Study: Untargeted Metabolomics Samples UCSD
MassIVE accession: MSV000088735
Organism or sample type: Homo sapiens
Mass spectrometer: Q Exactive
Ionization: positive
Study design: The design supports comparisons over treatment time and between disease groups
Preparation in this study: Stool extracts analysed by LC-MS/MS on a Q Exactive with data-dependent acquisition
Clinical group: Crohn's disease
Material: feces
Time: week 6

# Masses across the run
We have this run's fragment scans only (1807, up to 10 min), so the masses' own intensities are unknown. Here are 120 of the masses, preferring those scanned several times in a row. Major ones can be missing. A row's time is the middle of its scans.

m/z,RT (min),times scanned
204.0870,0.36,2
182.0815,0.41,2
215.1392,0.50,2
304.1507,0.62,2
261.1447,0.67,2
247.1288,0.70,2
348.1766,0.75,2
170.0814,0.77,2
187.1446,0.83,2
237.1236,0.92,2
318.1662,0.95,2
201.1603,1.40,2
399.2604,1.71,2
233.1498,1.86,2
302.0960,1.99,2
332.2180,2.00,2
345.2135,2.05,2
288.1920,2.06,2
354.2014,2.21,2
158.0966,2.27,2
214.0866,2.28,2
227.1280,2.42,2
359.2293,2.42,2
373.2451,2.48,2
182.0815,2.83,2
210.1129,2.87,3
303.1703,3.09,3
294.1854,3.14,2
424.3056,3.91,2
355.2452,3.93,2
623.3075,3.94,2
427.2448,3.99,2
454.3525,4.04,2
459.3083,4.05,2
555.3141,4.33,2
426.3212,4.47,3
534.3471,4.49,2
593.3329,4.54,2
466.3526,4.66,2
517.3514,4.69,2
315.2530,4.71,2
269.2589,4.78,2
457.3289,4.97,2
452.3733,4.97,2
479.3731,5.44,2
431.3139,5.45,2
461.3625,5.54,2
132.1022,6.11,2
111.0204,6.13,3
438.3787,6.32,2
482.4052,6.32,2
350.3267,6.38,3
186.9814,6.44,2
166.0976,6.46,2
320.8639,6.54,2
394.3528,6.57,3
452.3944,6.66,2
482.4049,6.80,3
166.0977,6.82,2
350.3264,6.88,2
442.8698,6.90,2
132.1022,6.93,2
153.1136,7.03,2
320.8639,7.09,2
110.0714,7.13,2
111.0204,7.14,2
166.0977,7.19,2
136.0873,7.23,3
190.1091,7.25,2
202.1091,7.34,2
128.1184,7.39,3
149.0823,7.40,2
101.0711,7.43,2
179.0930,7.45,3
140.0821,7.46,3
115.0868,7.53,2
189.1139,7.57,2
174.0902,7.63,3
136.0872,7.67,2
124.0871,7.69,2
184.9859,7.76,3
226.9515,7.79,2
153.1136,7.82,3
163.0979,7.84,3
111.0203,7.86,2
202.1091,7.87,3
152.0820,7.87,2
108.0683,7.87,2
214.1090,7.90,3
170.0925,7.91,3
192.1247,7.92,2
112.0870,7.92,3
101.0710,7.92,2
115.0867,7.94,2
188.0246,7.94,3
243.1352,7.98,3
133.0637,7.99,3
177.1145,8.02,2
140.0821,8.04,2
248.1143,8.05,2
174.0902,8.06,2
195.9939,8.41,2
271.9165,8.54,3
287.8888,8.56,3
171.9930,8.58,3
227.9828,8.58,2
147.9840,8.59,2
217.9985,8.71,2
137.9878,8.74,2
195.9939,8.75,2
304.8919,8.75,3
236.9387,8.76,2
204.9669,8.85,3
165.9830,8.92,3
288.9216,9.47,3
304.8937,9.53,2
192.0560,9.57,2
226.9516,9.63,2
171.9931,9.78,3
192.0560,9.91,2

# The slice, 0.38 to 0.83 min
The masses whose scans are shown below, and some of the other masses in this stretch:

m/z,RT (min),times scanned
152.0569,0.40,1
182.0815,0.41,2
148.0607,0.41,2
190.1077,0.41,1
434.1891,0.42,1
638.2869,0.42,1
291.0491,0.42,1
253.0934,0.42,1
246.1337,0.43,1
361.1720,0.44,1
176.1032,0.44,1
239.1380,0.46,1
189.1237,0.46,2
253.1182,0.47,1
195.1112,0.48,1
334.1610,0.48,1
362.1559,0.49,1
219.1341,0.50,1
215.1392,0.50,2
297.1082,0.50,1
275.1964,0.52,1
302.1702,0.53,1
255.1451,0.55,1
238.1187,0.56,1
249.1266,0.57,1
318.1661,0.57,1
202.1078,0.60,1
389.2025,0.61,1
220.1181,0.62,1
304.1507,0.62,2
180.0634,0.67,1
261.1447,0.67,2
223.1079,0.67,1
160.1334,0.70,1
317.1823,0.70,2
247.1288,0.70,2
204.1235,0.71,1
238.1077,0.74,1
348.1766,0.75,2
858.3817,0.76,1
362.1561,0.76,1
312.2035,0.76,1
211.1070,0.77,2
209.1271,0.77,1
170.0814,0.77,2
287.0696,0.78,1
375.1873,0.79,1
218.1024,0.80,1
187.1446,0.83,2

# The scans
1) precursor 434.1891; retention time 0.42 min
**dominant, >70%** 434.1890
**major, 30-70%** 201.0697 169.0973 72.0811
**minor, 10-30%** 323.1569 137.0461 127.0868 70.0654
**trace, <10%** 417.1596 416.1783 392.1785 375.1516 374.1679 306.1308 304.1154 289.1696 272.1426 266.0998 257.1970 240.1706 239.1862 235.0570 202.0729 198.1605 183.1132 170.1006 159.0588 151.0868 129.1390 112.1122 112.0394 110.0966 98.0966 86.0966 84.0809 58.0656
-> Likely formula C17H31N5O4S2 ([M+H]+, ion C17H32N5O4S2+). (p = 0.87).
Annotated peaks: m/z 434.1890 C17H32N5O4S2+ (precursor) | m/z 416.1783 C17H30N5O3S2+ | m/z 392.1785 C15H30N5O3S2+ | m/z 375.1516 C15H27N4O3S2+ | m/z 374.1679 C15H28N5O2S2+ | m/z 323.1569 C12H27N4O2S2+ | m/z 306.1308 C12H24N3O2S2+ | m/z 304.1154 C12H22N3O2S2+ | m/z 289.1696 C12H25N4O2S+ | m/z 272.1426 C12H22N3O2S+ | m/z 266.0998 C9H20N3O2S2+ | m/z 257.1970 C12H25N4O2+ | m/z 240.1706 C12H22N3O2+ | m/z 239.1862 C12H23N4O+ | m/z 198.1605 C10H20N3O+ | m/z 183.1132 C9H15N2O2+ | m/z 169.0973 C8H13N2O2+ | m/z 159.0588 C6H11N2OS+ | m/z 151.0868 C8H11N2O+ | m/z 129.1390 C7H17N2+ | m/z 127.0868 C6H11N2O+ | m/z 112.1122 C7H14N+ | m/z 112.0394 C5H6NO2+ | m/z 110.0966 C7H12N+ | m/z 98.0966 C6H12N+ | m/z 86.0966 C5H12N+ | m/z 84.0809 C5H10N+ | m/z 72.0811 C4H10N+ | m/z 70.0654 C4H8N+ | m/z 58.0656 C3H8N+

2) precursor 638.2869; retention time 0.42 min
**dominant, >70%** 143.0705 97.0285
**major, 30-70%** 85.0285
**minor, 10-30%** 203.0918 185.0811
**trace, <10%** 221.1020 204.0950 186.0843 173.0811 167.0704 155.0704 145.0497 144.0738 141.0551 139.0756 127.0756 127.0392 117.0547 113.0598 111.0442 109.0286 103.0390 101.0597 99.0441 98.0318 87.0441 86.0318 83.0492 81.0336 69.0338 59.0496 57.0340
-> Likely formula C24H44O18 ([M+NH4]+, ion C24H48NO18+). (p = 0.89).
Annotated peaks: m/z 221.1020 C9H17O6+ | m/z 203.0918 C9H15O5+ | m/z 185.0811 C9H13O4+ | m/z 173.0811 C8H13O4+ | m/z 155.0704 C8H11O3+ | m/z 143.0705 C7H11O3+ | m/z 127.0756 C7H11O2+ | m/z 127.0392 C6H7O3+ | m/z 117.0547 C5H9O3+ | m/z 113.0598 C6H9O2+ | m/z 99.0441 C5H7O2+ | m/z 97.0285 C5H5O2+ | m/z 85.0285 C4H5O2+ | m/z 81.0336 C5H5O+ | m/z 59.0496 C3H7O+

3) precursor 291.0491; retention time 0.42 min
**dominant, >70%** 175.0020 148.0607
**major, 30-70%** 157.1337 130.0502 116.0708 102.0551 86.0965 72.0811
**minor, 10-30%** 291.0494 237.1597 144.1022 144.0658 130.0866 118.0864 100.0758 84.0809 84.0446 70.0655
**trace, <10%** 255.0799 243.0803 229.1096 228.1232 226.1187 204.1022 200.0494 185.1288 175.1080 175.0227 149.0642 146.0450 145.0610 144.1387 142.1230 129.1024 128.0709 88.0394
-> Tentatively Deoxyinosine, O=c1[nH]cnc2c1ncn2C1CC(O)C(CO)O1 or a related isomer (C10H12N4O4, [M+K]+). A better scan would help confirm this. (p = 0.56).
Annotated peaks: m/z 291.0494 C10H12KN4O4+ (precursor) | m/z 148.0607 C5H10NO4+ | m/z 146.0450 C5H8NO4+ | m/z 145.0610 C5H9N2O3+ | m/z 144.0658 C6H10NO3+ | m/z 130.0502 C5H8NO3+ | m/z 128.0709 C6H10NO2+ | m/z 116.0708 C5H10NO2+ | m/z 102.0551 C4H8NO2+ | m/z 100.0758 C5H10NO+ | m/z 88.0394 C3H6NO2+ | m/z 84.0809 C5H10N+ | m/z 84.0446 C4H6NO+ | m/z 72.0811 C4H10N+ | m/z 70.0655 C4H8N+
Ranked candidates for C10H12N4O4 [M+K]+: Deoxyinosine, O=c1[nH]cnc2c1ncn2C1CC(O)C(CO)O1 32% | something else 68%

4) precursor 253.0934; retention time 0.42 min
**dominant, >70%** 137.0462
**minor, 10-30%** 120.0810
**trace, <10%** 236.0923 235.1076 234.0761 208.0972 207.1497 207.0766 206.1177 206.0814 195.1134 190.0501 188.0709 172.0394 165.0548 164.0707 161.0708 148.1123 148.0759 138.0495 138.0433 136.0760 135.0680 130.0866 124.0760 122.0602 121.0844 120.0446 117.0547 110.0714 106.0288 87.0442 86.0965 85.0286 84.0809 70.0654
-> Appears at about the same time as scan 3, and the two masses fit one molecule, C10H12N4O4, as [M+K]+ there and [M+H]+ here. [M+H]+ of C10H12N4O4; probably Deoxyinosine, O=c1[nH]cnc2c1ncn2C1CC(O)C(CO)O1 or a near isomer. (p = 0.72).
Annotated peaks: m/z 137.0462 C5H5N4O+ | m/z 136.0760 C8H10NO+ | m/z 120.0810 C8H10N+ | m/z 120.0446 C7H6NO+ | m/z 84.0809 C5H10N+
Ranked candidates for C10H12N4O4 [M+H]+: Deoxyinosine, O=c1[nH]cnc2c1ncn2C1CC(O)C(CO)O1 37% | something else 63%

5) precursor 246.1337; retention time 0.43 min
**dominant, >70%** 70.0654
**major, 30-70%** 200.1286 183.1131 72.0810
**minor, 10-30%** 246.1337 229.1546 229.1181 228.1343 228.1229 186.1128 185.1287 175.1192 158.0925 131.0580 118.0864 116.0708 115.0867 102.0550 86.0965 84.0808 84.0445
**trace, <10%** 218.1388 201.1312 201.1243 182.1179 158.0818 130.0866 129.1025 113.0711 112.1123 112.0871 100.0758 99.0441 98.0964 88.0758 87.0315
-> Likely formula C11H19NO5 ([M+H]+, ion C11H20NO5+). (p = 0.80). Class: Carboxylic acids and derivatives.
Annotated peaks: m/z 246.1337 C11H20NO5+ (precursor) | m/z 228.1229 C11H18NO4+ | m/z 218.1388 C10H20NO4+ | m/z 200.1286 C10H18NO3+ | m/z 186.1128 C9H16NO3+ | m/z 182.1179 C10H16NO2+ | m/z 158.0818 C7H12NO3+ | m/z 130.0866 C6H12NO2+ | m/z 118.0864 C5H12NO2+ | m/z 116.0708 C5H10NO2+ | m/z 112.1123 C7H14N+ | m/z 102.0550 C4H8NO2+ | m/z 100.0758 C5H10NO+ | m/z 99.0441 C5H7O2+ | m/z 98.0964 C6H12N+ | m/z 88.0758 C4H10NO+ | m/z 86.0965 C5H12N+ | m/z 84.0808 C5H10N+ | m/z 84.0445 C4H6NO+ | m/z 72.0810 C4H10N+ | m/z 70.0654 C4H8N+

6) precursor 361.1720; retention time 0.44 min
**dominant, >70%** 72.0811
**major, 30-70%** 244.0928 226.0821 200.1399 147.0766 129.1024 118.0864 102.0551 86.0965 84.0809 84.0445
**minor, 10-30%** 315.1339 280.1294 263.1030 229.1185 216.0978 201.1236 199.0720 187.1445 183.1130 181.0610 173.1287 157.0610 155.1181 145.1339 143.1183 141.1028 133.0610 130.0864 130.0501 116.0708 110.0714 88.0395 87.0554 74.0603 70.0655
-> Likely formula C14H24N4O7 ([M+H]+, ion C14H25N4O7+). (p = 0.98).
Annotated peaks: m/z 280.1294 C13H18N3O4+ | m/z 263.1030 C13H15N2O4+ | m/z 244.0928 C9H14N3O5+ | m/z 229.1185 C10H17N2O4+ | m/z 226.0821 C9H12N3O4+ | m/z 216.0978 C8H14N3O4+ | m/z 201.1236 C9H17N2O3+ | m/z 200.1399 C9H18N3O2+ | m/z 199.0720 C8H11N2O4+ | m/z 187.1445 C9H19N2O2+ | m/z 183.1130 C9H15N2O2+ | m/z 181.0610 C8H9N2O3+ | m/z 173.1287 C8H17N2O2+ | m/z 157.0610 C6H9N2O3+ | m/z 155.1181 C8H15N2O+ | m/z 147.0766 C5H11N2O3+ | m/z 145.1339 C7H17N2O+ | m/z 143.1183 C7H15N2O+ | m/z 141.1028 C7H13N2O+ | m/z 133.0610 C4H9N2O3+ | m/z 130.0864 C6H12NO2+ | m/z 130.0501 C5H8NO3+ | m/z 129.1024 C6H13N2O+ | m/z 118.0864 C5H12NO2+ | m/z 116.0708 C5H10NO2+ | m/z 110.0714 C5H8N3+ | m/z 102.0551 C4H8NO2+ | m/z 88.0395 C3H6NO2+ | m/z 87.0554 C3H7N2O+ | m/z 86.0965 C5H12N+ | m/z 84.0809 C5H10N+ | m/z 84.0445 C4H6NO+ | m/z 74.0603 C3H8NO+ | m/z 72.0811 C4H10N+ | m/z 70.0655 C4H8N+
Ranked candidates for C14H24N4O7 [M+H]+: Glu-Val-Asn, CC(C)C(NC(=O)C(N)CCC(=O)O)C(=O)NC(CC(N)=O)C(=O)O 9% | Glu-Asn-Val, CC(C)C(NC(=O)C(CC(N)=O)NC(=O)C(N)CCC(=O)O)C(=O)O 3% | something else 88%

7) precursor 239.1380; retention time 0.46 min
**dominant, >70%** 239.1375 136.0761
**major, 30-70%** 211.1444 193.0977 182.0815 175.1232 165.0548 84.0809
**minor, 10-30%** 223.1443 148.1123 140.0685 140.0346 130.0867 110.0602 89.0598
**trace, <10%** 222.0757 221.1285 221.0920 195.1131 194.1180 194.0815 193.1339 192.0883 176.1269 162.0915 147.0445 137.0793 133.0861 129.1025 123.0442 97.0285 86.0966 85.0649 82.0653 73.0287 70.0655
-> Neutral losses: CO to 211.1444, CH2O2 + H2O to 175.1232. Small ions: 148.1123 C10H14N+, 140.0346 C6H6NO3+, 136.0761 C8H10NO+, 130.0867 C6H12NO2+, 129.1025 C6H13N2O+, 123.0442 C7H7O2+, 110.0602 C6H8NO+, 89.0598 C4H9O2+, 85.0649 C5H9O+, 84.0809 C5H10N+, 82.0653 C5H8N+, 73.0287 C3H5O2+. Commonly read as 136.0761 (tyrosine immonium), 84.0809 (lysine or pipecolate immonium), though other structures fit.

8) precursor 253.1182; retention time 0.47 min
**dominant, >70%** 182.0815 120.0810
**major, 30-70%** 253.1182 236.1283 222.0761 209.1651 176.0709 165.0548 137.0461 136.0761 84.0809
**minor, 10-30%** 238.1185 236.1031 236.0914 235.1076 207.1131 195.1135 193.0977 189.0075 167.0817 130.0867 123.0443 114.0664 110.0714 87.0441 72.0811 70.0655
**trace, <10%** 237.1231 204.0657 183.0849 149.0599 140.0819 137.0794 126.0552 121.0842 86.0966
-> Tentatively H-Beta-Ala-Tyr-OH, NCCC(=O)NC(Cc1ccc(O)cc1)C(=O)O or a related isomer (C12H16N2O4, [M+H]+). (p = 0.51).
Annotated peaks: m/z 253.1182 C12H17N2O4+ (precursor) | m/z 236.0914 C12H14NO4+ | m/z 235.1076 C12H15N2O3+ | m/z 222.0761 C11H12NO4+ | m/z 207.1131 C11H15N2O2+ | m/z 204.0657 C11H10NO3+ | m/z 195.1135 C10H15N2O2+ | m/z 193.0977 C10H13N2O2+ | m/z 182.0815 C9H12NO3+ | m/z 176.0709 C10H10NO2+ | m/z 167.0817 C8H11N2O2+ | m/z 165.0548 C9H9O3+ | m/z 149.0599 C9H9O2+ | m/z 136.0761 C8H10NO+ | m/z 130.0867 C6H12NO2+ | m/z 126.0552 C6H8NO2+ | m/z 123.0443 C7H7O2+ | m/z 120.0810 C8H10N+ | m/z 87.0441 C4H7O2+ | m/z 86.0966 C5H12N+ | m/z 84.0809 C5H10N+ | m/z 72.0811 C4H10N+ | m/z 70.0655 C4H8N+

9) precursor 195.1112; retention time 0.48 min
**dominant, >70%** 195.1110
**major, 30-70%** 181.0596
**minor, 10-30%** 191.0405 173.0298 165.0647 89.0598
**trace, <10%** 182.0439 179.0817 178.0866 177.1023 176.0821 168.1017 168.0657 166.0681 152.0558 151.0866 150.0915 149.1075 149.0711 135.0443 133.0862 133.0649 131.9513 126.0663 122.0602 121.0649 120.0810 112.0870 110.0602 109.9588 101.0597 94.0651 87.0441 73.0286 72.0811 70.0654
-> Small ions: 151.0866 C8H11N2O+, 150.0915 C9H12NO+, 149.1075 C9H13N2+, 133.0862 C6H13O3+, 126.0663 C5H8N3O+, 122.0602 C7H8NO+, 121.0649 C8H9O+, 120.0810 C8H10N+, 110.0602 C6H8NO+, 101.0597 C5H9O2+, 94.0651 C6H8N+, 89.0598 C4H9O2+, 87.0441 C4H7O2+, 73.0286 C3H5O2+, 72.0811 C4H10N+, 70.0654 C4H8N+. Commonly read as 89.0598 (polyethylene glycol unit), though other structures fit.

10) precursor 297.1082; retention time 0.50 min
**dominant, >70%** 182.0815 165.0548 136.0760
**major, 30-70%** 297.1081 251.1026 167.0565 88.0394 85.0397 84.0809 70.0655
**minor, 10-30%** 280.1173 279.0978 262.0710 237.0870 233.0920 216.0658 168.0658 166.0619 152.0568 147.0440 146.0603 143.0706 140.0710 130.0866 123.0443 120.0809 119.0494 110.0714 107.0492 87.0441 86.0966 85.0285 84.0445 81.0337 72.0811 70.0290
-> [M+H]+ of C13H16N2O6; probably Aspartyltyrosine, NC(CC(=O)O)C(=O)NC(Cc1ccc(O)cc1)C(=O)O or a near isomer. (p = 0.75).
Annotated peaks: m/z 297.1081 C13H17N2O6+ (precursor) | m/z 279.0978 C13H15N2O5+ | m/z 262.0710 C13H12NO5+ | m/z 251.1026 C12H15N2O4+ | m/z 237.0870 C11H13N2O4+ | m/z 233.0920 C12H13N2O3+ | m/z 216.0658 C12H10NO3+ | m/z 182.0815 C9H12NO3+ | m/z 168.0658 C8H10NO3+ | m/z 166.0619 C9H10O3+• | m/z 165.0548 C9H9O3+ | m/z 147.0440 C9H7O2+ | m/z 146.0603 C9H8NO+ | m/z 143.0706 C7H11O3+ | m/z 140.0710 C7H10NO2+ | m/z 136.0760 C8H10NO+ | m/z 130.0866 C6H12NO2+ | m/z 123.0443 C7H7O2+ | m/z 120.0809 C8H10N+ | m/z 119.0494 C8H7O+ | m/z 107.0492 C7H7O+ | m/z 88.0394 C3H6NO2+ | m/z 87.0441 C4H7O2+ | m/z 86.0966 C5H12N+ | m/z 85.0397 C3H5N2O+ | m/z 85.0285 C4H5O2+ | m/z 84.0809 C5H10N+ | m/z 84.0445 C4H6NO+ | m/z 81.0337 C5H5O+ | m/z 72.0811 C4H10N+ | m/z 70.0655 C4H8N+ | m/z 70.0290 C3H4NO+

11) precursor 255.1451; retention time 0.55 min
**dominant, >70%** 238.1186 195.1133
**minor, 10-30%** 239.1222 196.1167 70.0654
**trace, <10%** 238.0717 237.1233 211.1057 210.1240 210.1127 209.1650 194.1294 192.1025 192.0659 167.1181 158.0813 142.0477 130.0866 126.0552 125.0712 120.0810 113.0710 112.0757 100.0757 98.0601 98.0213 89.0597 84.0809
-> Composition C11H19N4O3+; not identified further. (p = 0.96).
Annotated peaks: m/z 238.1186 C11H16N3O3+ | m/z 195.1133 C10H15N2O2+ | m/z 167.1181 C9H15N2O+ | m/z 70.0654 C4H8N+

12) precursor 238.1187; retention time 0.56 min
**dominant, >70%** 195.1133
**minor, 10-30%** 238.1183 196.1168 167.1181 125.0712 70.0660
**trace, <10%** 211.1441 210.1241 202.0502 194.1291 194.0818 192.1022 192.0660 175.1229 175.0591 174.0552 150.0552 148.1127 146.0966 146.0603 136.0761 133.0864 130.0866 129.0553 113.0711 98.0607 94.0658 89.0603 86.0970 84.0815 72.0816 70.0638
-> Composition C11H16N3O3+; not identified further. (p = 0.91).
Annotated peaks: m/z 238.1183 C11H16N3O3+ (precursor) | m/z 195.1133 C10H15N2O2+ | m/z 174.0552 C10H8NO2+ | m/z 167.1181 C9H15N2O+ | m/z 125.0712 C6H9N2O+ | m/z 98.0607 C5H8NO+ | m/z 70.0660 C4H8N+

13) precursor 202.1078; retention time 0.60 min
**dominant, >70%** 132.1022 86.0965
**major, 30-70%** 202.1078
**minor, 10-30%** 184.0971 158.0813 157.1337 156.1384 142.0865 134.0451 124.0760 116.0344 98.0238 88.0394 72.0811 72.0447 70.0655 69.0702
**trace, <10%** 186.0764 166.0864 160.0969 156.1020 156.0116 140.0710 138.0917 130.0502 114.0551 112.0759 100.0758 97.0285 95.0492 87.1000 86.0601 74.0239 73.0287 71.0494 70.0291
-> Composition C9H16NO4+; not identified further. (p = 0.99).
Annotated peaks: m/z 202.1078 C9H16NO4+ (precursor) | m/z 186.0764 C8H12NO4+ | m/z 184.0971 C9H14NO3+ | m/z 166.0864 C9H12NO2+ | m/z 160.0969 C7H14NO3+ | m/z 158.0813 C7H12NO3+ | m/z 156.1020 C8H14NO2+ | m/z 142.0865 C7H12NO2+ | m/z 140.0710 C7H10NO2+ | m/z 138.0917 C8H12NO+ | m/z 134.0451 C4H8NO4+ | m/z 132.1022 C6H14NO2+ | m/z 130.0502 C5H8NO3+ | m/z 124.0760 C7H10NO+ | m/z 116.0344 C4H6NO3+ | m/z 114.0551 C5H8NO2+ | m/z 112.0759 C6H10NO+ | m/z 100.0758 C5H10NO+ | m/z 98.0238 C4H4NO2+ | m/z 97.0285 C5H5O2+ | m/z 95.0492 C6H7O+ | m/z 88.0394 C3H6NO2+ | m/z 86.0965 C5H12N+ | m/z 86.0601 C4H8NO+ | m/z 74.0239 C2H4NO2+ | m/z 73.0287 C3H5O2+ | m/z 72.0811 C4H10N+ | m/z 72.0447 C3H6NO+ | m/z 71.0494 C4H7O+ | m/z 70.0655 C4H8N+ | m/z 70.0291 C3H4NO+ | m/z 69.0702 C5H9+

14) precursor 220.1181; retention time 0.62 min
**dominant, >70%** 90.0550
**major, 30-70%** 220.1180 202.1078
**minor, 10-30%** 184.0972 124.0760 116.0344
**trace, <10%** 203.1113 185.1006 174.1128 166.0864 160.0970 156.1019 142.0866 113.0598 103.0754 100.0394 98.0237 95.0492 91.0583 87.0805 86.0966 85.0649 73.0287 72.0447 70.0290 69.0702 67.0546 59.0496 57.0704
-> Putatively pantothenic acid (C9H17NO5, [M+H]+): CC(C)(CO)C(O)C(=O)NCCC(=O)O.
Annotated peaks: m/z 220.1180 C9H18NO5+ (precursor) | m/z 202.1078 C9H16NO4+ | m/z 184.0972 C9H14NO3+ | m/z 174.1128 C8H16NO3+ | m/z 166.0864 C9H12NO2+ | m/z 160.0970 C7H14NO3+ | m/z 156.1019 C8H14NO2+ | m/z 142.0866 C7H12NO2+ | m/z 124.0760 C7H10NO+ | m/z 116.0344 C4H6NO3+ | m/z 113.0598 C6H9O2+ | m/z 103.0754 C5H11O2+ | m/z 100.0394 C4H6NO2+ | m/z 98.0237 C4H4NO2+ | m/z 95.0492 C6H7O+ | m/z 90.0550 C3H8NO2+ | m/z 87.0805 C5H11O+ | m/z 86.0966 C5H12N+ | m/z 85.0649 C5H9O+ | m/z 73.0287 C3H5O2+ | m/z 72.0447 C3H6NO+ | m/z 70.0290 C3H4NO+ | m/z 69.0702 C5H9+ | m/z 67.0546 C5H7+ | m/z 59.0496 C3H7O+ | m/z 57.0704 C4H9+

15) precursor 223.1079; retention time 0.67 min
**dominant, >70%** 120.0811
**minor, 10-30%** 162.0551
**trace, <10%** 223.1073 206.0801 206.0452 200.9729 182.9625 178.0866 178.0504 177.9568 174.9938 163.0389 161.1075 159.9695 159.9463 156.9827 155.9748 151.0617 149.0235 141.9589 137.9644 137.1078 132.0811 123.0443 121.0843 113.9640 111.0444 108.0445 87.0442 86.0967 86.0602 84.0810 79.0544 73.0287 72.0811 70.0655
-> Likely formula C11H14N2O3 ([M+H]+, ion C11H15N2O3+). (p = 0.90).
Annotated peaks: m/z 223.1073 C11H15N2O3+ (precursor) | m/z 178.0866 C10H12NO2+ | m/z 162.0551 C9H8NO2+ | m/z 137.1078 C8H13N2+ | m/z 132.0811 C9H10N+ | m/z 120.0811 C8H10N+ | m/z 108.0445 C6H6NO+ | m/z 84.0810 C5H10N+ | m/z 73.0287 C3H5O2+
Ranked candidates for C11H14N2O3 [M+H]+: Glycyl-phenylalanine, NCC(=O)NC(Cc1ccccc1)C(=O)O 10% | something else 90%

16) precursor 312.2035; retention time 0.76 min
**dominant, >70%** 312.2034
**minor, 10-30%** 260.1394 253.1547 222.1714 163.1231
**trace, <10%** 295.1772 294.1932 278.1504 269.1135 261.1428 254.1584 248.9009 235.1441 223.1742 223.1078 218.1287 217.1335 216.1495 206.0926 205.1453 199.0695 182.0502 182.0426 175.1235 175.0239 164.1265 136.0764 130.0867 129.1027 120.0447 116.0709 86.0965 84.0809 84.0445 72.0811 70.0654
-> Neutral losses: NH3 to 295.1772, H2O to 294.1932. Candidate ion formulas, none certain: C14H26N5O3+ 0.84. If right, neutral C14H25N5O3, [M+H]+. If C14H26N5O3+: assigned product ions: 295.1772 C14H23N4O3+, 294.1932 C14H24N5O2+, 253.1547 C13H21N2O3+, 235.1441 C13H19N2O2+, 223.1078 C11H15N2O3+, 222.1714 C11H20N5+, 218.1287 C12H16N3O+, 217.1335 C13H17N2O+, 216.1495 C13H18N3+, 205.1453 C11H17N4+, 175.1235 C11H15N2+, 163.1231 C10H15N2+, 136.0764 C8H10NO+, 130.0867 C6H12NO2+, 129.1027 C6H13N2O+, 120.0447 C7H6NO+, 116.0709 C5H10NO2+, 86.0965 C5H12N+, 84.0809 C5H10N+, 84.0445 C4H6NO+, 72.0811 C4H10N+, 70.0654 C4H8N+.

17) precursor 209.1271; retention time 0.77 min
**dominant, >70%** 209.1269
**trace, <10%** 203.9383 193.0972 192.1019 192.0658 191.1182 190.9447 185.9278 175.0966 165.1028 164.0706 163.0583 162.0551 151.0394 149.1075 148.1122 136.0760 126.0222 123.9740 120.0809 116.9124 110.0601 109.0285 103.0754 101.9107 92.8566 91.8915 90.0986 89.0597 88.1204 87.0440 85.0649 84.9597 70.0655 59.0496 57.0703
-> Neutral losses: NH3 to 192.1019, C2H7N to 164.0706. Small ions: 165.1028 C9H13N2O+, 149.1075 C9H13N2+, 148.1122 C10H14N+, 136.0760 C8H10NO+, 120.0809 C8H10N+, 110.0601 C6H8NO+, 109.0285 C6H5O2+, 103.0754 C5H11O2+, 89.0597 C4H9O2+, 87.0440 C4H7O2+, 85.0649 C5H9O+, 70.0655 C4H8N+, 59.0496 C3H7O+, 57.0703 C4H9+. Commonly read as 120.0809 (phenylalanine immonium), 89.0597 (polyethylene glycol unit), 70.0655 (proline immonium), though other structures fit.

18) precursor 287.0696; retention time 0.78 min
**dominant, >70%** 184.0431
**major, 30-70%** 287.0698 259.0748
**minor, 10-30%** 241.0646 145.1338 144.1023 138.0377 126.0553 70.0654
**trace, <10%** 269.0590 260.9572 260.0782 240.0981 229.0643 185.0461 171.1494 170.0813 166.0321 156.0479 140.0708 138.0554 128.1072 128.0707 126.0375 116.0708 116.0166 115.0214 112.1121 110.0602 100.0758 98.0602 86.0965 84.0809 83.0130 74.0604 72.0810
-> Composition C11H15N2O5S+; not identified further. (p = 0.99).
Annotated peaks: m/z 287.0698 C11H15N2O5S+ (precursor) | m/z 269.0590 C11H13N2O4S+ | m/z 259.0748 C10H15N2O4S+ | m/z 241.0646 C10H13N2O3S+ | m/z 229.0643 C9H13N2O3S+ | m/z 184.0431 C8H10NO2S+ | m/z 156.0479 C7H10NOS+ | m/z 140.0708 C7H10NO2+ | m/z 138.0377 C7H8NS+ | m/z 128.0707 C6H10NO2+ | m/z 126.0553 C6H8NO2+ | m/z 116.0708 C5H10NO2+ | m/z 115.0214 C5H7OS+ | m/z 98.0602 C5H8NO+ | m/z 86.0965 C5H12N+ | m/z 84.0809 C5H10N+ | m/z 83.0130 C4H3O2+ | m/z 72.0810 C4H10N+ | m/z 70.0654 C4H8N+

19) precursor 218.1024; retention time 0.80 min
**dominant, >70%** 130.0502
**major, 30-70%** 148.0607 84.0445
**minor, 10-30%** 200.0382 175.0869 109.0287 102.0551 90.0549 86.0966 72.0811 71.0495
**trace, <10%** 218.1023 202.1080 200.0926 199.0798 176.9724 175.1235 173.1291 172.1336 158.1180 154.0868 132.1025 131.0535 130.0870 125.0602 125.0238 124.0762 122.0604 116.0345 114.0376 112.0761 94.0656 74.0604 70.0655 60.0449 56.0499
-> Likely formula C9H15NO5 ([M+H]+, ion C9H16NO5+). (p = 0.91). Class: Carboxylic acids and derivatives.
Annotated peaks: m/z 218.1023 C9H16NO5+ (precursor) | m/z 200.0926 C9H14NO4+ | m/z 148.0607 C5H10NO4+ | m/z 132.1025 C6H14NO2+ | m/z 130.0502 C5H8NO3+ | m/z 125.0238 C6H5O3+ | m/z 124.0762 C7H10NO+ | m/z 122.0604 C7H8NO+ | m/z 109.0287 C6H5O2+ | m/z 102.0551 C4H8NO2+ | m/z 90.0549 C3H8NO2+ | m/z 86.0966 C5H12N+ | m/z 84.0445 C4H6NO+ | m/z 74.0604 C3H8NO+ | m/z 72.0811 C4H10N+ | m/z 71.0495 C4H7O+
Ranked candidates for C9H15NO5 [M+H]+: 2-(butanoylamino)pentanedioic acid, CCCC(=O)NC(CCC(=O)O)C(=O)O 40% | something else 60%

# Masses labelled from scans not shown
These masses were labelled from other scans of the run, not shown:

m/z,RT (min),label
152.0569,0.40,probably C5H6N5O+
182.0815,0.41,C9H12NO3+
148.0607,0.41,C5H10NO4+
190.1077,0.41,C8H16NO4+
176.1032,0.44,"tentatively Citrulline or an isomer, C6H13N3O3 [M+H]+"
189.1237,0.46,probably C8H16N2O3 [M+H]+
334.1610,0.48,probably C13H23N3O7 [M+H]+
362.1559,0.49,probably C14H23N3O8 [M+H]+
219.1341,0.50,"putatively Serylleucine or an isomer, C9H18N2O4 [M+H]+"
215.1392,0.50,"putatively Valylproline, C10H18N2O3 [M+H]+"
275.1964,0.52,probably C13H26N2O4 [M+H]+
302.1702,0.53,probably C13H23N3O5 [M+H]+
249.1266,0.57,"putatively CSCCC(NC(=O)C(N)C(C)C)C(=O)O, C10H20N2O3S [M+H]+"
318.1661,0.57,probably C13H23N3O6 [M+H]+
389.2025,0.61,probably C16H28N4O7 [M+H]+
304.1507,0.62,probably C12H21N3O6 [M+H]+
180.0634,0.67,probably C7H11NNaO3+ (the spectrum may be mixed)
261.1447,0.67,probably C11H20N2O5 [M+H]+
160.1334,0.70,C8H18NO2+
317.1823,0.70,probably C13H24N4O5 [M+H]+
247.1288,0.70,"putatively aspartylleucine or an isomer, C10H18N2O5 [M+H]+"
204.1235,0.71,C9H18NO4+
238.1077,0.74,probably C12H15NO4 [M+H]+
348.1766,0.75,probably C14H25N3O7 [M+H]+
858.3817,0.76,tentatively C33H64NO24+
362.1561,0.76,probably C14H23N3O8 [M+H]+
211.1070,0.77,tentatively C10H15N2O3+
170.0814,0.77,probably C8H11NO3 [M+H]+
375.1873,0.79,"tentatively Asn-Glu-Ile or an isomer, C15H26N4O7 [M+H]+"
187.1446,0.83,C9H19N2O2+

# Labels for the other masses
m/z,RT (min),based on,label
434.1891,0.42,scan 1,probably C17H31N5O4S2 [M+H]+
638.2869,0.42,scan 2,probably C24H44O18 [M+NH4]+
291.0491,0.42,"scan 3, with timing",probably [M+K]+ of the molecule that gives 253.0934 (likely Deoxyinosine or an isomer)
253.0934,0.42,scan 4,"likely Deoxyinosine or an isomer, C10H12N4O4 [M+H]+"
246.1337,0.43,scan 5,probably C11H19NO5 [M+H]+
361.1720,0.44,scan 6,probably C14H24N4O7 [M+H]+
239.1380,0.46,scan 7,no label
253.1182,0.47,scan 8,"tentatively H-Beta-Ala-Tyr-OH or an isomer, C12H16N2O4 [M+H]+"
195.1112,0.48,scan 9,no label
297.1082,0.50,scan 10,"likely Aspartyltyrosine or an isomer, C13H16N2O6 [M+H]+"
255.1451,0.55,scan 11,C11H19N4O3+
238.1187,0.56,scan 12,C11H16N3O3+
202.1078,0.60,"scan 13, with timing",probably [M+H-H2O]+ of the molecule that gives 220.1181 (putatively pantothenic acid)
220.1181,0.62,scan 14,"putatively pantothenic acid, C9H17NO5 [M+H]+"
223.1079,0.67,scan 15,probably C11H14N2O3 [M+H]+
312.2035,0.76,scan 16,no label
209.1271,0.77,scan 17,no label
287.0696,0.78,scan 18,C11H15N2O5S+
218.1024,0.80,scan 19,probably C9H15NO5 [M+H]+

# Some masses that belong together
- At 0.42 min, 2 masses probably come from one molecule, likely Deoxyinosine or an isomer (C10H12N4O4): 253.0934 [M+H]+ and 291.0491 [M+K]+.
- At 0.62 min, 2 masses probably come from one molecule, putatively pantothenic acid (C9H17NO5): 220.1181 [M+H]+ and 202.1078 [M+H-H2O]+.